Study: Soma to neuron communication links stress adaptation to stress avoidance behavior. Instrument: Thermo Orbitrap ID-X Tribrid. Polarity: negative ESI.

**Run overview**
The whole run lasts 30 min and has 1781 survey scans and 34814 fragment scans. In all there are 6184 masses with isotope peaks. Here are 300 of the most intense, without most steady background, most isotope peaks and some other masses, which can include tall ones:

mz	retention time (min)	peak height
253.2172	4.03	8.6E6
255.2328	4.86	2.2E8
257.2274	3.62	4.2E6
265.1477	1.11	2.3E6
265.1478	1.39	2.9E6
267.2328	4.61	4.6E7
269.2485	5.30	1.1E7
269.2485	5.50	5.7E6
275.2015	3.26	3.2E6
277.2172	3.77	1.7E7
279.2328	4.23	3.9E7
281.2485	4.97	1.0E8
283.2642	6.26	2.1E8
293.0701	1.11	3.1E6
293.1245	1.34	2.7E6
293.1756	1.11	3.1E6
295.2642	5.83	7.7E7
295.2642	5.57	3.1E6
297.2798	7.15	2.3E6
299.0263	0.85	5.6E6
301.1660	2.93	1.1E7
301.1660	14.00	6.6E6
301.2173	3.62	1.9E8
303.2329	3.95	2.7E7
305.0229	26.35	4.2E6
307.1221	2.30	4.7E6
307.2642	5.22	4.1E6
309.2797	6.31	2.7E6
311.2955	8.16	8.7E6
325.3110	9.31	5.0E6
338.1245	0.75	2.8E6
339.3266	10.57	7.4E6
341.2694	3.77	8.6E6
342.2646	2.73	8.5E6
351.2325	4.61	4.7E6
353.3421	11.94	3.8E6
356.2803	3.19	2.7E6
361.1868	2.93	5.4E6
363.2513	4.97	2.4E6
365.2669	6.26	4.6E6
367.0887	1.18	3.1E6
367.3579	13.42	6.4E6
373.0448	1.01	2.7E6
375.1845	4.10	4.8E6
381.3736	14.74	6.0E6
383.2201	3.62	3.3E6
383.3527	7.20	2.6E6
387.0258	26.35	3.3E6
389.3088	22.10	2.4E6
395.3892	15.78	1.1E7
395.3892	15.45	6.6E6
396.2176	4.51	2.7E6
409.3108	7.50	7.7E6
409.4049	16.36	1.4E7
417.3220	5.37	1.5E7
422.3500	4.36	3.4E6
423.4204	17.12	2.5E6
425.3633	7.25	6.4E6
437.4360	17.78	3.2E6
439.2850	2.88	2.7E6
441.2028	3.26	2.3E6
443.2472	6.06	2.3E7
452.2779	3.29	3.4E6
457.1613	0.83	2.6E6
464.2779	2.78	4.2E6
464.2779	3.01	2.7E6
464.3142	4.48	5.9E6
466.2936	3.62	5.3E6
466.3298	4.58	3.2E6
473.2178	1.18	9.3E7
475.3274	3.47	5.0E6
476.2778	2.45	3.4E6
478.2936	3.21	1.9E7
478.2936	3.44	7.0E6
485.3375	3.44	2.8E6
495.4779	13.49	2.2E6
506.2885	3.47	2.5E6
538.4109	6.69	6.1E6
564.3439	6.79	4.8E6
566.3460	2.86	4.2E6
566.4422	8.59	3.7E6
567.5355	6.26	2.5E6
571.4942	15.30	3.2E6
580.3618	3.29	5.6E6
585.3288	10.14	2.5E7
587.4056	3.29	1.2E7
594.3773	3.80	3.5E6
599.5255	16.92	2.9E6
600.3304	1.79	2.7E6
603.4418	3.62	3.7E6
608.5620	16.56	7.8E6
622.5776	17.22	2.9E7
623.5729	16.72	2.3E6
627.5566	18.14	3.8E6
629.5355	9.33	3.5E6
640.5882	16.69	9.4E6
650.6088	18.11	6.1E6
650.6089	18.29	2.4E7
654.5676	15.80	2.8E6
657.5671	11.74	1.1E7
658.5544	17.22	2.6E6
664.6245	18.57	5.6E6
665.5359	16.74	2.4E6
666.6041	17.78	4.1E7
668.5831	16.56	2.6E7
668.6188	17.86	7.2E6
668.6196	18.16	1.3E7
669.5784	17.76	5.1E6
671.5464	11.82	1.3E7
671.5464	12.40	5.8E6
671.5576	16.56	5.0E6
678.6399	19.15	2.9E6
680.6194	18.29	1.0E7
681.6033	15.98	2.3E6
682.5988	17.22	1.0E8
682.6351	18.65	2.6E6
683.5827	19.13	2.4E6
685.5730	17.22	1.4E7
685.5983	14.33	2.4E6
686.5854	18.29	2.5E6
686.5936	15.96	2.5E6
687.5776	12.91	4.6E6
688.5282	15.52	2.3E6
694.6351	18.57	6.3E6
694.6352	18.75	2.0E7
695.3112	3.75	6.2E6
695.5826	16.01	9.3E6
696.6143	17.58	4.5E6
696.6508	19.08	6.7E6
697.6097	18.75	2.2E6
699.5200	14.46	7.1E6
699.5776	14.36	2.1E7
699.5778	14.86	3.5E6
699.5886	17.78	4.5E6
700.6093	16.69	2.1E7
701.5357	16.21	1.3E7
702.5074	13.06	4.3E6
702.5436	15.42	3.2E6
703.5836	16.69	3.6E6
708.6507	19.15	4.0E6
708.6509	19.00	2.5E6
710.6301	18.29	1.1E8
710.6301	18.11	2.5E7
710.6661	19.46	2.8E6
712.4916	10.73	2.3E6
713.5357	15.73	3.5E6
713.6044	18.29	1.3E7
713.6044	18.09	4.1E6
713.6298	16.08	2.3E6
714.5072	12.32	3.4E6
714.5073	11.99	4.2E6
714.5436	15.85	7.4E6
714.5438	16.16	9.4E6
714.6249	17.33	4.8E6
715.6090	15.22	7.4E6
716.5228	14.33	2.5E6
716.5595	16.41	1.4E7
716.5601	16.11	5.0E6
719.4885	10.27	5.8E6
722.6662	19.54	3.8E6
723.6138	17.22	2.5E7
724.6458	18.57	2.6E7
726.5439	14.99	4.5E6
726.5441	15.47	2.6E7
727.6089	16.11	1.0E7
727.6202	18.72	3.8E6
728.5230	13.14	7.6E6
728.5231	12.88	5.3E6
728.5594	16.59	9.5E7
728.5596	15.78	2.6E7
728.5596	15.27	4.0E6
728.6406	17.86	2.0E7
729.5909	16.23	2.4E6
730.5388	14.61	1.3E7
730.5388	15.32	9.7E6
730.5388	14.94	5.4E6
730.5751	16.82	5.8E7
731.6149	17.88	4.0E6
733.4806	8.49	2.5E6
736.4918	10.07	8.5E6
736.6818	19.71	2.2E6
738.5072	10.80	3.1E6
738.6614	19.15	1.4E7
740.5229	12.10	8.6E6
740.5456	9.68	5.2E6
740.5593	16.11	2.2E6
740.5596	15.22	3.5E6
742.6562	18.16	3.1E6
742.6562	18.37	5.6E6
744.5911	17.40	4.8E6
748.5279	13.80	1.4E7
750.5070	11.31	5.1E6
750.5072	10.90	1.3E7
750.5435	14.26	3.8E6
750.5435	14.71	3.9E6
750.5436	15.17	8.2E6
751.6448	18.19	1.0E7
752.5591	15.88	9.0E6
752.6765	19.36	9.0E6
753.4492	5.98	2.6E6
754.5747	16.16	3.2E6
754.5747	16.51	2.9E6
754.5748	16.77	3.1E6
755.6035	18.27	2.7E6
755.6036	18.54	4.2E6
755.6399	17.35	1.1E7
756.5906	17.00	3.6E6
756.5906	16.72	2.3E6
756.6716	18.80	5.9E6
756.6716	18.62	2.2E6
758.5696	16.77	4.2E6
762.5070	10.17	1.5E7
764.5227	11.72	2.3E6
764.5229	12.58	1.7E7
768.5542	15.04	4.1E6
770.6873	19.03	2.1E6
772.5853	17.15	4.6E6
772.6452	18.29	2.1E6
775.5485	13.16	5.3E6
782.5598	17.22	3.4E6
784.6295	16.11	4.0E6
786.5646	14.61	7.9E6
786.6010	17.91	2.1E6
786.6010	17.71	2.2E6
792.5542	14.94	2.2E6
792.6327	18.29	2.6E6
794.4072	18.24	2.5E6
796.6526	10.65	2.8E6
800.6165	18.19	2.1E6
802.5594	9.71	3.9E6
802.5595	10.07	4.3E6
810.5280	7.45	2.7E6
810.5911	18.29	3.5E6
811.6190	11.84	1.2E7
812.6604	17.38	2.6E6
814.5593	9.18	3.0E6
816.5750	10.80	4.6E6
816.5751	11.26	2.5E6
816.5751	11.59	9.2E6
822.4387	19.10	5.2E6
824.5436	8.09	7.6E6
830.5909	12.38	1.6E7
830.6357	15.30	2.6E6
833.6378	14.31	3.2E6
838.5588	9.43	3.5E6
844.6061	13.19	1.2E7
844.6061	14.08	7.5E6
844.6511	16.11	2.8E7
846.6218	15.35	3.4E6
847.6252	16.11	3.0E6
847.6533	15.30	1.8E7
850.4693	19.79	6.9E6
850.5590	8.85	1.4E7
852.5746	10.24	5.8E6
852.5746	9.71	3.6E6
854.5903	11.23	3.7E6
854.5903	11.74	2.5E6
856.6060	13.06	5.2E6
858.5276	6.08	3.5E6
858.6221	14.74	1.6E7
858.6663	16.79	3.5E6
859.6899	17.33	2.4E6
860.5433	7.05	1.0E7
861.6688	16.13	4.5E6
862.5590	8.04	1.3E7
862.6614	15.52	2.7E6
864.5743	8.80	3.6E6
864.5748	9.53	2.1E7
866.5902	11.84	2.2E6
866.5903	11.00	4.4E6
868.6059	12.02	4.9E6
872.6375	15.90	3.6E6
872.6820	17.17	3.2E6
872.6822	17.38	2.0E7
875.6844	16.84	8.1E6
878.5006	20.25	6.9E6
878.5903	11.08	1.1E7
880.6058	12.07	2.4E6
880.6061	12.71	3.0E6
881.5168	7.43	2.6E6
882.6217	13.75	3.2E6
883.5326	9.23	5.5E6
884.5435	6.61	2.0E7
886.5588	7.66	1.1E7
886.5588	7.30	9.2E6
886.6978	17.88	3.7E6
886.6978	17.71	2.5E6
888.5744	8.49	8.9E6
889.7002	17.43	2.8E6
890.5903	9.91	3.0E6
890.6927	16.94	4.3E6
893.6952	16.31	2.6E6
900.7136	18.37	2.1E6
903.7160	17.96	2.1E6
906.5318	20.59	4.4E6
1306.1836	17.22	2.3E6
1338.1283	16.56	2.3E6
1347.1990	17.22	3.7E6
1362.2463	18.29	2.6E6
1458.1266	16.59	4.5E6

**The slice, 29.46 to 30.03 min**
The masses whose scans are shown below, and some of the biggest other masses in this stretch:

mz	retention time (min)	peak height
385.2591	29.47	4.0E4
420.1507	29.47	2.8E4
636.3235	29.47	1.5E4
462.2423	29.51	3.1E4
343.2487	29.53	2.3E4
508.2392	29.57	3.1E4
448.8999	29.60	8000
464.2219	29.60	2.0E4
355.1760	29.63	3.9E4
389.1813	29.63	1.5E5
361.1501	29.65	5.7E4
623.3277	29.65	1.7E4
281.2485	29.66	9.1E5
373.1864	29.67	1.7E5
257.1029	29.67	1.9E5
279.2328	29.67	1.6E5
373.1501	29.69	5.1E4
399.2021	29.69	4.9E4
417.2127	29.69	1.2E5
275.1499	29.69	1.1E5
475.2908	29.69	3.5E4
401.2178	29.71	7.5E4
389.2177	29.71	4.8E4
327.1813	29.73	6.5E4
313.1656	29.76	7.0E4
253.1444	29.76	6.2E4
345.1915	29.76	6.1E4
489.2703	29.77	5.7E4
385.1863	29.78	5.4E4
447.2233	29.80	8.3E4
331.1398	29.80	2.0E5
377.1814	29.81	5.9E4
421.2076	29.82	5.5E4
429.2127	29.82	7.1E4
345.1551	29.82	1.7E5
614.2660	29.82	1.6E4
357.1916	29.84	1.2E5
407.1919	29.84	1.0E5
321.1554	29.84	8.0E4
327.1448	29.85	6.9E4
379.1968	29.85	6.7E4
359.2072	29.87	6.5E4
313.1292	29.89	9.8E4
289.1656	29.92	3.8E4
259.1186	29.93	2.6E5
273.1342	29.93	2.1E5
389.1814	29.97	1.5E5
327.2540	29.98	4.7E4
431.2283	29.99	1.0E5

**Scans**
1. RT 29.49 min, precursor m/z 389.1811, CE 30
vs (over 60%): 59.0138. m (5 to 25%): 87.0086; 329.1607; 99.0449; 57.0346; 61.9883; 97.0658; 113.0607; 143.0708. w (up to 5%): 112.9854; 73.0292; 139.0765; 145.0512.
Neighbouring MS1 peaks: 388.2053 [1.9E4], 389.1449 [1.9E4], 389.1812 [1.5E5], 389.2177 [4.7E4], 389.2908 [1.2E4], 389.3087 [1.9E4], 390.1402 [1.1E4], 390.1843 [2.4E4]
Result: Composition C18H29O9-; not identified further. Confidence 1.00.
Fragment ions:
  m/z 329.1607 C16H25O7- loss of C2H4O2
  m/z 143.0708 C7H11O3-
  m/z 113.0607 C6H9O2-
  m/z 99.0449 C5H7O2-
  m/z 97.0658 C6H9O-
  m/z 87.0086 C3H3O3-
  m/z 73.0292 C3H5O2-
  m/z 59.0138 C2H3O2-
  m/z 57.0346 C3H5O-

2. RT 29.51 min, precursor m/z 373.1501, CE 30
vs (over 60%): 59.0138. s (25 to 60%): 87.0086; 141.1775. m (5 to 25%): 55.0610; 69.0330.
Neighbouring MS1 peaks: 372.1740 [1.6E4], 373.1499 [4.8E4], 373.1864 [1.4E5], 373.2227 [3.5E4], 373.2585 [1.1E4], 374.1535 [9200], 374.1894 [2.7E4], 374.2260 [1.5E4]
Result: Composition C17H25O9-; not identified further. Confidence 0.92.
Fragment ions:
  m/z 87.0086 C3H3O3-
  m/z 59.0138 C2H3O2-

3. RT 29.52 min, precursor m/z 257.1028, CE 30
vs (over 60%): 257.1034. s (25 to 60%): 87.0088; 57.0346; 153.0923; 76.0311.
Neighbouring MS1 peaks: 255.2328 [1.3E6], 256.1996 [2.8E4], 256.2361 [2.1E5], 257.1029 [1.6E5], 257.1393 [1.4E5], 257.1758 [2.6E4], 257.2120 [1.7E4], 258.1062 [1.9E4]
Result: Composition C12H17O6-; not identified further. Confidence 0.97.
Fragment ions:
  m/z 257.1034 C12H17O6- precursor
  m/z 153.0923 C9H13O2-
  m/z 87.0088 C3H3O3-
  m/z 76.0311 C6H4-•
  m/z 57.0346 C3H5O-

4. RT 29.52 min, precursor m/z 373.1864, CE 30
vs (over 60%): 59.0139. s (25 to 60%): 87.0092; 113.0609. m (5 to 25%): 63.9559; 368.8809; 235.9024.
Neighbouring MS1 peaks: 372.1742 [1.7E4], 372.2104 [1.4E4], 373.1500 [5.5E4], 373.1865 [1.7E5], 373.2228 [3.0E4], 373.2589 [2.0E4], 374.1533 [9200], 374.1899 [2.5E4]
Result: Composition C18H29O8-; not identified further. Confidence 0.98.
Fragment ions:
  m/z 113.0609 C6H9O2-
  m/z 87.0092 C3H3O3-
  m/z 59.0139 C2H3O2-

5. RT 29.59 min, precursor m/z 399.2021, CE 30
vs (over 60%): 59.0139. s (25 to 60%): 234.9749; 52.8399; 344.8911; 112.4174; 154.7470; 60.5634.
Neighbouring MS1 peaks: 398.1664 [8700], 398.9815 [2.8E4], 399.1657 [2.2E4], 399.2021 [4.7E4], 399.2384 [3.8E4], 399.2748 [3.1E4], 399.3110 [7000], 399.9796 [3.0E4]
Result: Ion formula probably C20H31O8-. Some main peaks are unassigned, so the spectrum may be mixed. The spectrum may be mixed.

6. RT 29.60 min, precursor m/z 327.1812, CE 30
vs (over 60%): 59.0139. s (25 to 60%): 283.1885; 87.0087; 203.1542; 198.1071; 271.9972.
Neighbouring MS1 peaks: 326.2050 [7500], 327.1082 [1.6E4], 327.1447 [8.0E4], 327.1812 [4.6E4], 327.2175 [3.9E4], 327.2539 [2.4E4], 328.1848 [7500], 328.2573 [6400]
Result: Composition C17H27O6-; not identified further. This scan alone may not settle the call. The spectrum may be mixed.

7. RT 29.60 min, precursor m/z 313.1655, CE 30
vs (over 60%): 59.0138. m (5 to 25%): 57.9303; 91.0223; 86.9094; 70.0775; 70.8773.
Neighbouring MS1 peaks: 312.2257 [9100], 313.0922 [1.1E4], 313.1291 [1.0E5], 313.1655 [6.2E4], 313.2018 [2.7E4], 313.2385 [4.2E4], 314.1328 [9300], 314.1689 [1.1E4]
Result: Composition C16H25O6-; not identified further. This scan alone may not settle the call. The spectrum may be mixed.

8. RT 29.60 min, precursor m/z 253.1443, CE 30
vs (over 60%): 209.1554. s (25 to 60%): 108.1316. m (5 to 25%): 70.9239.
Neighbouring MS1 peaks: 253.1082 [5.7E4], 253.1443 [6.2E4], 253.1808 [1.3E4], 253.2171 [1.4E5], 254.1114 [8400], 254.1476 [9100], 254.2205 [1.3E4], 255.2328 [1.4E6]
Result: Likely formula C14H22O4 ([M-H]-, ion C14H21O4-). Confidence 0.74. The spectrum may be mixed.
Fragment ions:
  m/z 209.1554 C13H21O2- loss of CO2
Structure candidates for C14H22O4 [M-H]-, most likely first:
  C=C1C(=O)OC(CCCCCCCC)C1C(=O)O, p=0.26
  none of these, p=0.74

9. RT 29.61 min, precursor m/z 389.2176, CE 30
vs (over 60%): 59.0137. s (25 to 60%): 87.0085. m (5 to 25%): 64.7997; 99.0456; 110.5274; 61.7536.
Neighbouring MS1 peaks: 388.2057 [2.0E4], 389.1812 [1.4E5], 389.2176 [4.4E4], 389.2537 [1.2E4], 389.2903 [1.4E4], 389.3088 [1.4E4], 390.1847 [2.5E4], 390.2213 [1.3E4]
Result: Ion formula probably C19H33O8-. Confidence 0.74. The spectrum may be mixed.
Fragment ions:
  m/z 99.0456 C5H7O2-
  m/z 87.0085 C3H3O3-
  m/z 59.0137 C2H3O2-

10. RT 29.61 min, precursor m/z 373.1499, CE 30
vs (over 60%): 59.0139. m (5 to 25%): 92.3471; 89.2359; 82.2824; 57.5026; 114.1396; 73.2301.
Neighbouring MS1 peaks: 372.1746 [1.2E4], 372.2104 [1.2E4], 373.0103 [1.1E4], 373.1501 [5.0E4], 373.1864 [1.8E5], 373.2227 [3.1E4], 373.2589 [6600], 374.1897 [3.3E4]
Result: Composition C17H25O9-; not identified further. This scan alone may not settle the call. Some main peaks are unassigned, so the spectrum may be mixed. The spectrum may be mixed.

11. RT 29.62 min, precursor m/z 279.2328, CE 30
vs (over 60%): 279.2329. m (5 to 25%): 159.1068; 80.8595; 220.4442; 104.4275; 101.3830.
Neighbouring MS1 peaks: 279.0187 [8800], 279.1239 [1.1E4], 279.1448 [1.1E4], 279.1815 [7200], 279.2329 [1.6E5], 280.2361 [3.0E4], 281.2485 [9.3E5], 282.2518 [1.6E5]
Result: Composition C18H31O2-; not identified further. This scan alone may not settle the call.

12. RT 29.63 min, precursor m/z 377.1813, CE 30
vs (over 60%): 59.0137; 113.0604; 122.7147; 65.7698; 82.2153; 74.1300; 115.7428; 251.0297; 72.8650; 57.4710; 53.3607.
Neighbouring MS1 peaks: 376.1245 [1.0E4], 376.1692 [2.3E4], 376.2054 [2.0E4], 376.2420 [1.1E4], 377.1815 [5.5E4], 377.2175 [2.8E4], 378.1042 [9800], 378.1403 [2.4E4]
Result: Composition C17H29O9-; not identified further. Some main peaks are unassigned, so the spectrum may be mixed.

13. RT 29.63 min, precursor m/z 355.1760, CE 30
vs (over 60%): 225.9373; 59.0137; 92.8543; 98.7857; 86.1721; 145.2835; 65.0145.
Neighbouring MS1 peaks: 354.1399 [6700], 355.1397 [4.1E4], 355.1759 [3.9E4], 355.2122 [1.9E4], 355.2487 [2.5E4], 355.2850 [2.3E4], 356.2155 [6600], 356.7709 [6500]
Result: Ion formula probably C18H27O7-. Some main peaks are unassigned, so the spectrum may be mixed. The spectrum may be mixed.

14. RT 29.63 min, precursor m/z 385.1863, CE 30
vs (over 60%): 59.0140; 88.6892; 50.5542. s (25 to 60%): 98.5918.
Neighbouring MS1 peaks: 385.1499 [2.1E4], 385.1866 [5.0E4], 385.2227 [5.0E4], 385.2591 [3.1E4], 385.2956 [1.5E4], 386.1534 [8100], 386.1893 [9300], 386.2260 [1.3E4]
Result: Ion formula probably C19H29O8-. This scan alone may not settle the call. Some main peaks are unassigned, so the spectrum may be mixed. The spectrum may be mixed.

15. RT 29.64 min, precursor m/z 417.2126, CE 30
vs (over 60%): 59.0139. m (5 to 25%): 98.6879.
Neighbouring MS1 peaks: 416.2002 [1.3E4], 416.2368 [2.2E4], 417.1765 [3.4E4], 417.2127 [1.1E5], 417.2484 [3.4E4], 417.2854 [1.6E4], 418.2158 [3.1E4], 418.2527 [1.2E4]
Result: Composition C20H33O9-; not identified further. This scan alone may not settle the call. Confidence 0.95.
Fragment ions:
  m/z 59.0139 C2H3O2-

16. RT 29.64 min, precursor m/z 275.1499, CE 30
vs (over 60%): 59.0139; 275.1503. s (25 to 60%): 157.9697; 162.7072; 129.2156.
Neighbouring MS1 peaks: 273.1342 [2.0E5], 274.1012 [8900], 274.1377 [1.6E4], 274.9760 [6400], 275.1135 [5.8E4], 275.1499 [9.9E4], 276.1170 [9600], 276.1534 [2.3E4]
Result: Composition C13H23O6-; not identified further. This scan alone may not settle the call.

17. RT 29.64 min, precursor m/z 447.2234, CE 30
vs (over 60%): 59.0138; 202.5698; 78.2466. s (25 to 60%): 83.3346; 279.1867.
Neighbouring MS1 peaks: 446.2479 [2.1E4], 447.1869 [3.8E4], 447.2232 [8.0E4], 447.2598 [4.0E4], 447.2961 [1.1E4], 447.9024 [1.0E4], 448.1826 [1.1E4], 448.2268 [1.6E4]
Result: Ion formula probably C21H35O10-. This scan alone may not settle the call. Some main peaks are unassigned, so the spectrum may be mixed. The spectrum may be mixed.

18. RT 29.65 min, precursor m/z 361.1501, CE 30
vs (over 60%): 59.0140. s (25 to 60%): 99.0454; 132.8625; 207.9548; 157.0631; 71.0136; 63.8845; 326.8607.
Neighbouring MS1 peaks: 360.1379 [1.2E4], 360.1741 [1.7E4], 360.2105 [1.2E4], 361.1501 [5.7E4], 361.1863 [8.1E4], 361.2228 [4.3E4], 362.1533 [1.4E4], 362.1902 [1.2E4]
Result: Ion formula probably C16H25O9-. This scan alone may not settle the call. Confidence 0.89. The spectrum may be mixed.
Fragment ions:
  m/z 99.0454 C5H7O2-
  m/z 71.0136 C3H3O2-
  m/z 59.0140 C2H3O2-

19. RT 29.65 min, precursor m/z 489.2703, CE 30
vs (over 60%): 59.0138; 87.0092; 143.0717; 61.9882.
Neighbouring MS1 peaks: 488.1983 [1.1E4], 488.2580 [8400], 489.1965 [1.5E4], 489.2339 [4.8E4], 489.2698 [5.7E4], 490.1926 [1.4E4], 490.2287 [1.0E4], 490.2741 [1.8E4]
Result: Ion formula probably C24H41O10-. Another ion of the same compound would help confirm this. Confidence 0.65. The spectrum may be mixed.
Fragment ions:
  m/z 143.0717 C7H11O3-
  m/z 87.0092 C3H3O3-
  m/z 59.0138 C2H3O2-

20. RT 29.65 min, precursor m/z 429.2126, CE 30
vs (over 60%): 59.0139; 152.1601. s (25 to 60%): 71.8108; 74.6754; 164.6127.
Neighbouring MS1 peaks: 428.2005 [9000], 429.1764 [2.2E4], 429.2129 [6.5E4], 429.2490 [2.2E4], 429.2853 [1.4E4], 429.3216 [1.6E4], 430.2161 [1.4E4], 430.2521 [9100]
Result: Composition C21H33O9-; not identified further. This scan alone may not settle the call. Some main peaks are unassigned, so the spectrum may be mixed. The spectrum may be mixed.

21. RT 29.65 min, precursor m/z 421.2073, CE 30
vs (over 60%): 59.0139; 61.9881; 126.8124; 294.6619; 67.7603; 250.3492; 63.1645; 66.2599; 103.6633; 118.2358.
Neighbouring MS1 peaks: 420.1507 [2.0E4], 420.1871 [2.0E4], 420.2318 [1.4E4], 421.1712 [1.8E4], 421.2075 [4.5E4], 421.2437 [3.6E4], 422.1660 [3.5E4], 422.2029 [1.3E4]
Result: Composition C19H33O10-; not identified further. Another ion of the same compound would help confirm this. Some main peaks are unassigned, so the spectrum may be mixed. The spectrum may be mixed.

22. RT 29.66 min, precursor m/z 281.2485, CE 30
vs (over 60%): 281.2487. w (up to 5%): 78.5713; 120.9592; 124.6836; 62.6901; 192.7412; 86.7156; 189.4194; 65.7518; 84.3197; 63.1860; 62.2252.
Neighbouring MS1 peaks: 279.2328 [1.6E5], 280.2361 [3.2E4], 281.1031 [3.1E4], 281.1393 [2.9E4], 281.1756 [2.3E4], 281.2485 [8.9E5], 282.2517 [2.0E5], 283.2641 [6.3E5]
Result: Composition C18H33O2-; not identified further. This scan alone may not settle the call.

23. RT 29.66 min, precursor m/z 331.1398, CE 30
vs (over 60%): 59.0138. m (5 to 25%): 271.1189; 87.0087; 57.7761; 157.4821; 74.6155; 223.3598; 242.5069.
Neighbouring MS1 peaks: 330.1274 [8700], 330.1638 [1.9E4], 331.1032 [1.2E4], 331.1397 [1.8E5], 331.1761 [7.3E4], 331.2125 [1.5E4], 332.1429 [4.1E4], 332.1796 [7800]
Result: Composition C15H23O8-; not identified further. Confidence 0.99.
Fragment ions:
  m/z 271.1189 C13H19O6- loss of C2H4O2
  m/z 87.0087 C3H3O3-
  m/z 59.0138 C2H3O2-

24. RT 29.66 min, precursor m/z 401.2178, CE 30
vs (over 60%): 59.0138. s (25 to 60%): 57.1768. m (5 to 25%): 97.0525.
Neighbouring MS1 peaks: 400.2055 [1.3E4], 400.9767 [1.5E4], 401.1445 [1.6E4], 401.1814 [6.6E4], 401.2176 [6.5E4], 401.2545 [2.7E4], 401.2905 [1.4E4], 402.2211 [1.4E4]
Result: Composition C20H33O8-; not identified further. This scan alone may not settle the call. Confidence 0.98. The spectrum may be mixed.
Fragment ions:
  m/z 59.0138 C2H3O2-

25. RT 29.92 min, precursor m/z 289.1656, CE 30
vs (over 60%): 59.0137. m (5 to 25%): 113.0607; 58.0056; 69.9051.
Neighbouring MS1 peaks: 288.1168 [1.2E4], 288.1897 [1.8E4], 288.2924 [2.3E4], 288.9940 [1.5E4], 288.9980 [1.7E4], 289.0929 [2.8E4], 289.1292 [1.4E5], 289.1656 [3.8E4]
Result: Likely formula C14H26O6 ([M-H]-, ion C14H25O6-). Confidence 0.76. The spectrum may be mixed.
Fragment ions:
  m/z 113.0607 C6H9O2-
  m/z 59.0137 C2H3O2-

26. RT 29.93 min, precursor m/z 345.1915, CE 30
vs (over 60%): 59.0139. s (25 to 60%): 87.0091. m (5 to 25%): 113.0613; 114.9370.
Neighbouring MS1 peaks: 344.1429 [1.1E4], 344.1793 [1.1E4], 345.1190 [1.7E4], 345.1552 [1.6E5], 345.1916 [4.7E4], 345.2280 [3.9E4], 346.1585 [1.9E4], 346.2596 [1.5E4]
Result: Composition C17H29O7-; not identified further. Confidence 0.94.
Fragment ions:
  m/z 113.0613 C6H9O2-
  m/z 87.0091 C3H3O3-
  m/z 59.0139 C2H3O2-

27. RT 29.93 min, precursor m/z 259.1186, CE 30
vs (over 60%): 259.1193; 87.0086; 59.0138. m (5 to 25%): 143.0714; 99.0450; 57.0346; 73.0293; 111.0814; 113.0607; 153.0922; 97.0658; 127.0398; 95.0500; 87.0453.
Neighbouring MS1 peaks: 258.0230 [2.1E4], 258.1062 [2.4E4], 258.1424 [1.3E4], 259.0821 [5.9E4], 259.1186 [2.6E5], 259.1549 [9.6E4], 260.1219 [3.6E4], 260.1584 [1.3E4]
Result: Composition C12H19O6-; not identified further. Confidence 0.99.
Fragment ions:
  m/z 259.1193 C12H19O6- precursor
  m/z 153.0922 C9H13O2-
  m/z 143.0714 C7H11O3-
  m/z 127.0398 C6H7O3-
  m/z 113.0607 C6H9O2-
  m/z 111.0814 C7H11O-
  m/z 99.0450 C5H7O2-
  m/z 97.0658 C6H9O-
  m/z 95.0500 C6H7O-
  m/z 87.0453 C4H7O2-
  m/z 87.0086 C3H3O3-
  m/z 73.0293 C3H5O2-
  m/z 59.0138 C2H3O2-
  m/z 57.0346 C3H5O-

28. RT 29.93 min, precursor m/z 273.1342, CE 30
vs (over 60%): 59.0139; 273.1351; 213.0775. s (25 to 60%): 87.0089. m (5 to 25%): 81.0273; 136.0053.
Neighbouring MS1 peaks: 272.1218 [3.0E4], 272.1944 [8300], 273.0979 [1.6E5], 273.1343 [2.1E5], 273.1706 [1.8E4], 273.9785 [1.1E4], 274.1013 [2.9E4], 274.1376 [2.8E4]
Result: Composition C13H21O6-; not identified further. Confidence 0.92.
Fragment ions:
  m/z 273.1351 C13H21O6- precursor
  m/z 213.0775 C10H13O5- loss of C3H8O
  m/z 87.0089 C3H3O3-
  m/z 59.0139 C2H3O2-

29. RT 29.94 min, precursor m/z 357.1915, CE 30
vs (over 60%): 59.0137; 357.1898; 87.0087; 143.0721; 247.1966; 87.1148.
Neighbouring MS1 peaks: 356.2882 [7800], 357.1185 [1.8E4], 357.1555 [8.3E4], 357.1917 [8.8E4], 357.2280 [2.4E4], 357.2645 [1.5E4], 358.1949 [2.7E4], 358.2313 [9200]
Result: Composition C18H29O7-; not identified further. Confidence 0.92.
Fragment ions:
  m/z 357.1898 C18H29O7- precursor
  m/z 143.0721 C7H11O3-
  m/z 87.0087 C3H3O3-
  m/z 59.0137 C2H3O2-

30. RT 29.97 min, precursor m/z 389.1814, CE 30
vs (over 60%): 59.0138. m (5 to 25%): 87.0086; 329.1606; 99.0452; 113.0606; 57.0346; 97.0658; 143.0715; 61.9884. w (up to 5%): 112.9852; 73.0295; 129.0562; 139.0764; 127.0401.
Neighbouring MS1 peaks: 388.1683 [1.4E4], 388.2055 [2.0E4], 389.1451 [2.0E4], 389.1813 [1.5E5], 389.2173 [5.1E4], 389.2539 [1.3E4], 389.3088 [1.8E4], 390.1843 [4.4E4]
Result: Composition C18H29O9-; not identified further. Confidence 1.00.
Fragment ions:
  m/z 329.1606 C16H25O7- loss of C2H4O2
  m/z 143.0715 C7H11O3-
  m/z 113.0606 C6H9O2-
  m/z 99.0452 C5H7O2-
  m/z 97.0658 C6H9O-
  m/z 87.0086 C3H3O3-
  m/z 73.0295 C3H5O2-
  m/z 59.0138 C2H3O2-
  m/z 57.0346 C3H5O-

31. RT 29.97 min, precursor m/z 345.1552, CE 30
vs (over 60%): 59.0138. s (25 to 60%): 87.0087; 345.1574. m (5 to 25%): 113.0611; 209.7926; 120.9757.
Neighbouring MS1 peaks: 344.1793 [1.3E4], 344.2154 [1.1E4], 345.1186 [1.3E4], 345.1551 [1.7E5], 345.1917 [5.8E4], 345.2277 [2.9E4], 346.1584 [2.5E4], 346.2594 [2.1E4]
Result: Composition C16H25O8-; not identified further. Confidence 0.90.
Fragment ions:
  m/z 345.1574 C16H25O8- precursor
  m/z 113.0611 C6H9O2-
  m/z 87.0087 C3H3O3-
  m/z 59.0138 C2H3O2-

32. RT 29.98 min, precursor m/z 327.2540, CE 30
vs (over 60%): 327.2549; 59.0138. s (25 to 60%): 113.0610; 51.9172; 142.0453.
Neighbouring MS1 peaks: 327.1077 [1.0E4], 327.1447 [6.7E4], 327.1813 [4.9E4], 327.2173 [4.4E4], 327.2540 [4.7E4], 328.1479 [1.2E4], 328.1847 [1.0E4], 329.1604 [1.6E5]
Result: Composition C19H35O4-; not identified further. Confidence 0.92.
Fragment ions:
  m/z 327.2549 C19H35O4- precursor
  m/z 113.0610 C6H9O2-
  m/z 59.0138 C2H3O2-

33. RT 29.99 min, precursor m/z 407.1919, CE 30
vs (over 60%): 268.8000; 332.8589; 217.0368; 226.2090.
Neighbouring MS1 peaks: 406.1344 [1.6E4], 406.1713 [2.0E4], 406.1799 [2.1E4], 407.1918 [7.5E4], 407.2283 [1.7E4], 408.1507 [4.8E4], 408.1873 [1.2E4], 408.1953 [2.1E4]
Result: Ion formula probably C18H31O10-. This scan alone may not settle the call. Some main peaks are unassigned, so the spectrum may be mixed.

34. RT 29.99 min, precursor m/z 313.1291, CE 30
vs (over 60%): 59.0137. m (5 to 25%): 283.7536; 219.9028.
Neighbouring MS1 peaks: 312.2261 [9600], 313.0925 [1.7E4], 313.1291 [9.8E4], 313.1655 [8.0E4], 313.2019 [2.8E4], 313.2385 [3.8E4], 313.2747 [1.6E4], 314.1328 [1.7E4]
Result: Ion formula probably C15H21O7-. Confidence 0.59. The spectrum may be mixed.
Fragment ions:
  m/z 59.0137 C2H3O2-

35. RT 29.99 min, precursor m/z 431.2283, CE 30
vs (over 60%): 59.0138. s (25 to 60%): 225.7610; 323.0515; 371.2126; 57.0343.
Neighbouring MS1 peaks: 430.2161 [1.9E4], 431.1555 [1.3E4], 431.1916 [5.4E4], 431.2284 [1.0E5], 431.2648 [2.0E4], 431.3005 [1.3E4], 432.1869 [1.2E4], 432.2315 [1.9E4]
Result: Composition C21H35O9-; not identified further. Confidence 0.93.
Fragment ions:
  m/z 59.0138 C2H3O2-
  m/z 57.0343 C3H5O-

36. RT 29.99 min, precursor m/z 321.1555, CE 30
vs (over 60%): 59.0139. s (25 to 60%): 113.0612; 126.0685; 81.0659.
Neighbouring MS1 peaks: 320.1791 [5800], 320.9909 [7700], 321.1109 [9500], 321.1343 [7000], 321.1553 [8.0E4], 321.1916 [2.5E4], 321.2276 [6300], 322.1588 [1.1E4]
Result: Ion formula probably C14H25O8-. Confidence 0.78.
Fragment ions:
  m/z 113.0612 C6H9O2-
  m/z 59.0139 C2H3O2-

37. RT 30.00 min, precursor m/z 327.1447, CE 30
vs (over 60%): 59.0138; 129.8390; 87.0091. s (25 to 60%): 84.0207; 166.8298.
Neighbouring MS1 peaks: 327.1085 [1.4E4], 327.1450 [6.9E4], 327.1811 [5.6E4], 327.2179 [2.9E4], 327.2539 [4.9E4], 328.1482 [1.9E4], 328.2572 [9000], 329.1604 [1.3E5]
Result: Ion formula probably C16H23O7-. This scan alone may not settle the call. Confidence 0.71. The spectrum may be mixed.
Fragment ions:
  m/z 87.0091 C3H3O3-
  m/z 59.0138 C2H3O2-

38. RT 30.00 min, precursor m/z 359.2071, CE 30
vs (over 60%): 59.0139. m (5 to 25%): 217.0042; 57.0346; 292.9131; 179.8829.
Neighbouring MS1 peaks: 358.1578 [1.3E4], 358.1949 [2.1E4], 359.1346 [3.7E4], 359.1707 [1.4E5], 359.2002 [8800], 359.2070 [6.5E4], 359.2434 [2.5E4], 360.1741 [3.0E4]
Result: Composition C18H31O7-; not identified further. Confidence 0.94.
Fragment ions:
  m/z 59.0139 C2H3O2-
  m/z 57.0346 C3H5O-

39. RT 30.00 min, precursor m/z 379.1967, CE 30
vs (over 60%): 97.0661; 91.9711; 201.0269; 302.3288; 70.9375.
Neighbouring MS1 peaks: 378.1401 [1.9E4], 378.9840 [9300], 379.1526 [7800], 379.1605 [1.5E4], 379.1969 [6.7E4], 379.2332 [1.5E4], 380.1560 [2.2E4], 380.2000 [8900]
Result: Ion formula probably C17H31O9-. This scan alone may not settle the call. Some main peaks are unassigned, so the spectrum may be mixed.

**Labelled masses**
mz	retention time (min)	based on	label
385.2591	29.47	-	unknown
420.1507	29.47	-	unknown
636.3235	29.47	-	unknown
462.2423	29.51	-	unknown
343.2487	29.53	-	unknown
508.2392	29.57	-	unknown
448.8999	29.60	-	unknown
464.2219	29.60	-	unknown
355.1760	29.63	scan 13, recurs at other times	tentatively C18H27O7- (the spectrum may be mixed) (perhaps background, or a peak's tail)
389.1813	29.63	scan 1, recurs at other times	C18H29O9- (perhaps background, or a peak's tail)
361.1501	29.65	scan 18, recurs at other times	tentatively C16H25O9- (the spectrum may be mixed) (perhaps background, or a peak's tail)
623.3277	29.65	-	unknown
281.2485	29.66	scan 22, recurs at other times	probably C18H33O2- (perhaps background, or a peak's tail)
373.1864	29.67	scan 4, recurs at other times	C18H29O8- (perhaps background, or a peak's tail)
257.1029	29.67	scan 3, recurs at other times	C12H17O6- (perhaps background, or a peak's tail)
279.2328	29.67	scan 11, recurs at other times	probably C18H31O2- (perhaps background, or a peak's tail)
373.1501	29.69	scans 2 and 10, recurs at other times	C17H25O9- (perhaps background, or a peak's tail)
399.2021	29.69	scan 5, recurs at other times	tentatively C20H31O8- (the spectrum may be mixed) (perhaps background, or a peak's tail)
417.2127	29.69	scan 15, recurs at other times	probably C20H33O9- (perhaps background, or a peak's tail)
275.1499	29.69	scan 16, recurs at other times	probably C13H23O6- (perhaps background, or a peak's tail)
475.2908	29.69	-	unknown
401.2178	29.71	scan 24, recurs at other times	probably C20H33O8- (the spectrum may be mixed) (perhaps background, or a peak's tail)
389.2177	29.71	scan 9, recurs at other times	tentatively C19H33O8- (the spectrum may be mixed) (perhaps background, or a peak's tail)
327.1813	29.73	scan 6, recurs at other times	probably C17H27O6- (the spectrum may be mixed) (perhaps background, or a peak's tail)
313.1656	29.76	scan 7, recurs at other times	probably C16H25O6- (the spectrum may be mixed) (perhaps background, or a peak's tail)
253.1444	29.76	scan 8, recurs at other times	probably C14H22O4 [M-H]- (the spectrum may be mixed) (perhaps background, or a peak's tail)
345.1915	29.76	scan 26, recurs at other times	C17H29O7- (perhaps background, or a peak's tail)
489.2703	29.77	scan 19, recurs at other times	tentatively C24H41O10- (the spectrum may be mixed) (perhaps background, or a peak's tail)
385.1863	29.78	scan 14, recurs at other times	tentatively C19H29O8- (the spectrum may be mixed) (perhaps background, or a peak's tail)
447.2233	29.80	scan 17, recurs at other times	tentatively C21H35O10- (the spectrum may be mixed) (perhaps background, or a peak's tail)
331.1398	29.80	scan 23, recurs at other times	C15H23O8- (perhaps background, or a peak's tail)
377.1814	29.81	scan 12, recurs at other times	probably C17H29O9- (the spectrum may be mixed) (perhaps background, or a peak's tail)
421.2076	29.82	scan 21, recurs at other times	probably C19H33O10- (the spectrum may be mixed) (perhaps background, or a peak's tail)
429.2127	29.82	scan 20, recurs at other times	probably C21H33O9- (the spectrum may be mixed) (perhaps background, or a peak's tail)
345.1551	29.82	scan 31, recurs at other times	C16H25O8- (perhaps background, or a peak's tail)
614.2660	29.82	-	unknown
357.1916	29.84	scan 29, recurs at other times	C18H29O7- (perhaps background, or a peak's tail)
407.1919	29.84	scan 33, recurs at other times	tentatively C18H31O10- (the spectrum may be mixed) (perhaps background, or a peak's tail)
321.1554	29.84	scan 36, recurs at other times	tentatively C14H25O8- (perhaps background, or a peak's tail)
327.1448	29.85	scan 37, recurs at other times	tentatively C16H23O7- (the spectrum may be mixed) (perhaps background, or a peak's tail)
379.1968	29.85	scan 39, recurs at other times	tentatively C17H31O9- (the spectrum may be mixed) (perhaps background, or a peak's tail)
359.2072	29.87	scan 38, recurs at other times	C18H31O7- (perhaps background, or a peak's tail)
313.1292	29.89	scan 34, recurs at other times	tentatively C15H21O7- (the spectrum may be mixed) (perhaps background, or a peak's tail)
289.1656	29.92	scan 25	probably C14H26O6 [M-H]- (the spectrum may be mixed)
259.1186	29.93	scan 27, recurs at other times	C12H19O6- (perhaps background, or a peak's tail)
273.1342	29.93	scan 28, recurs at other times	C13H21O6- (perhaps background, or a peak's tail)
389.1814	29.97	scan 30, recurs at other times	C18H29O9- (perhaps background, or a peak's tail)
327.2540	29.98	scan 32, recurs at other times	C19H35O4- (perhaps background, or a peak's tail)
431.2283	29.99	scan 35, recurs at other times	C21H35O9- (perhaps background, or a peak's tail)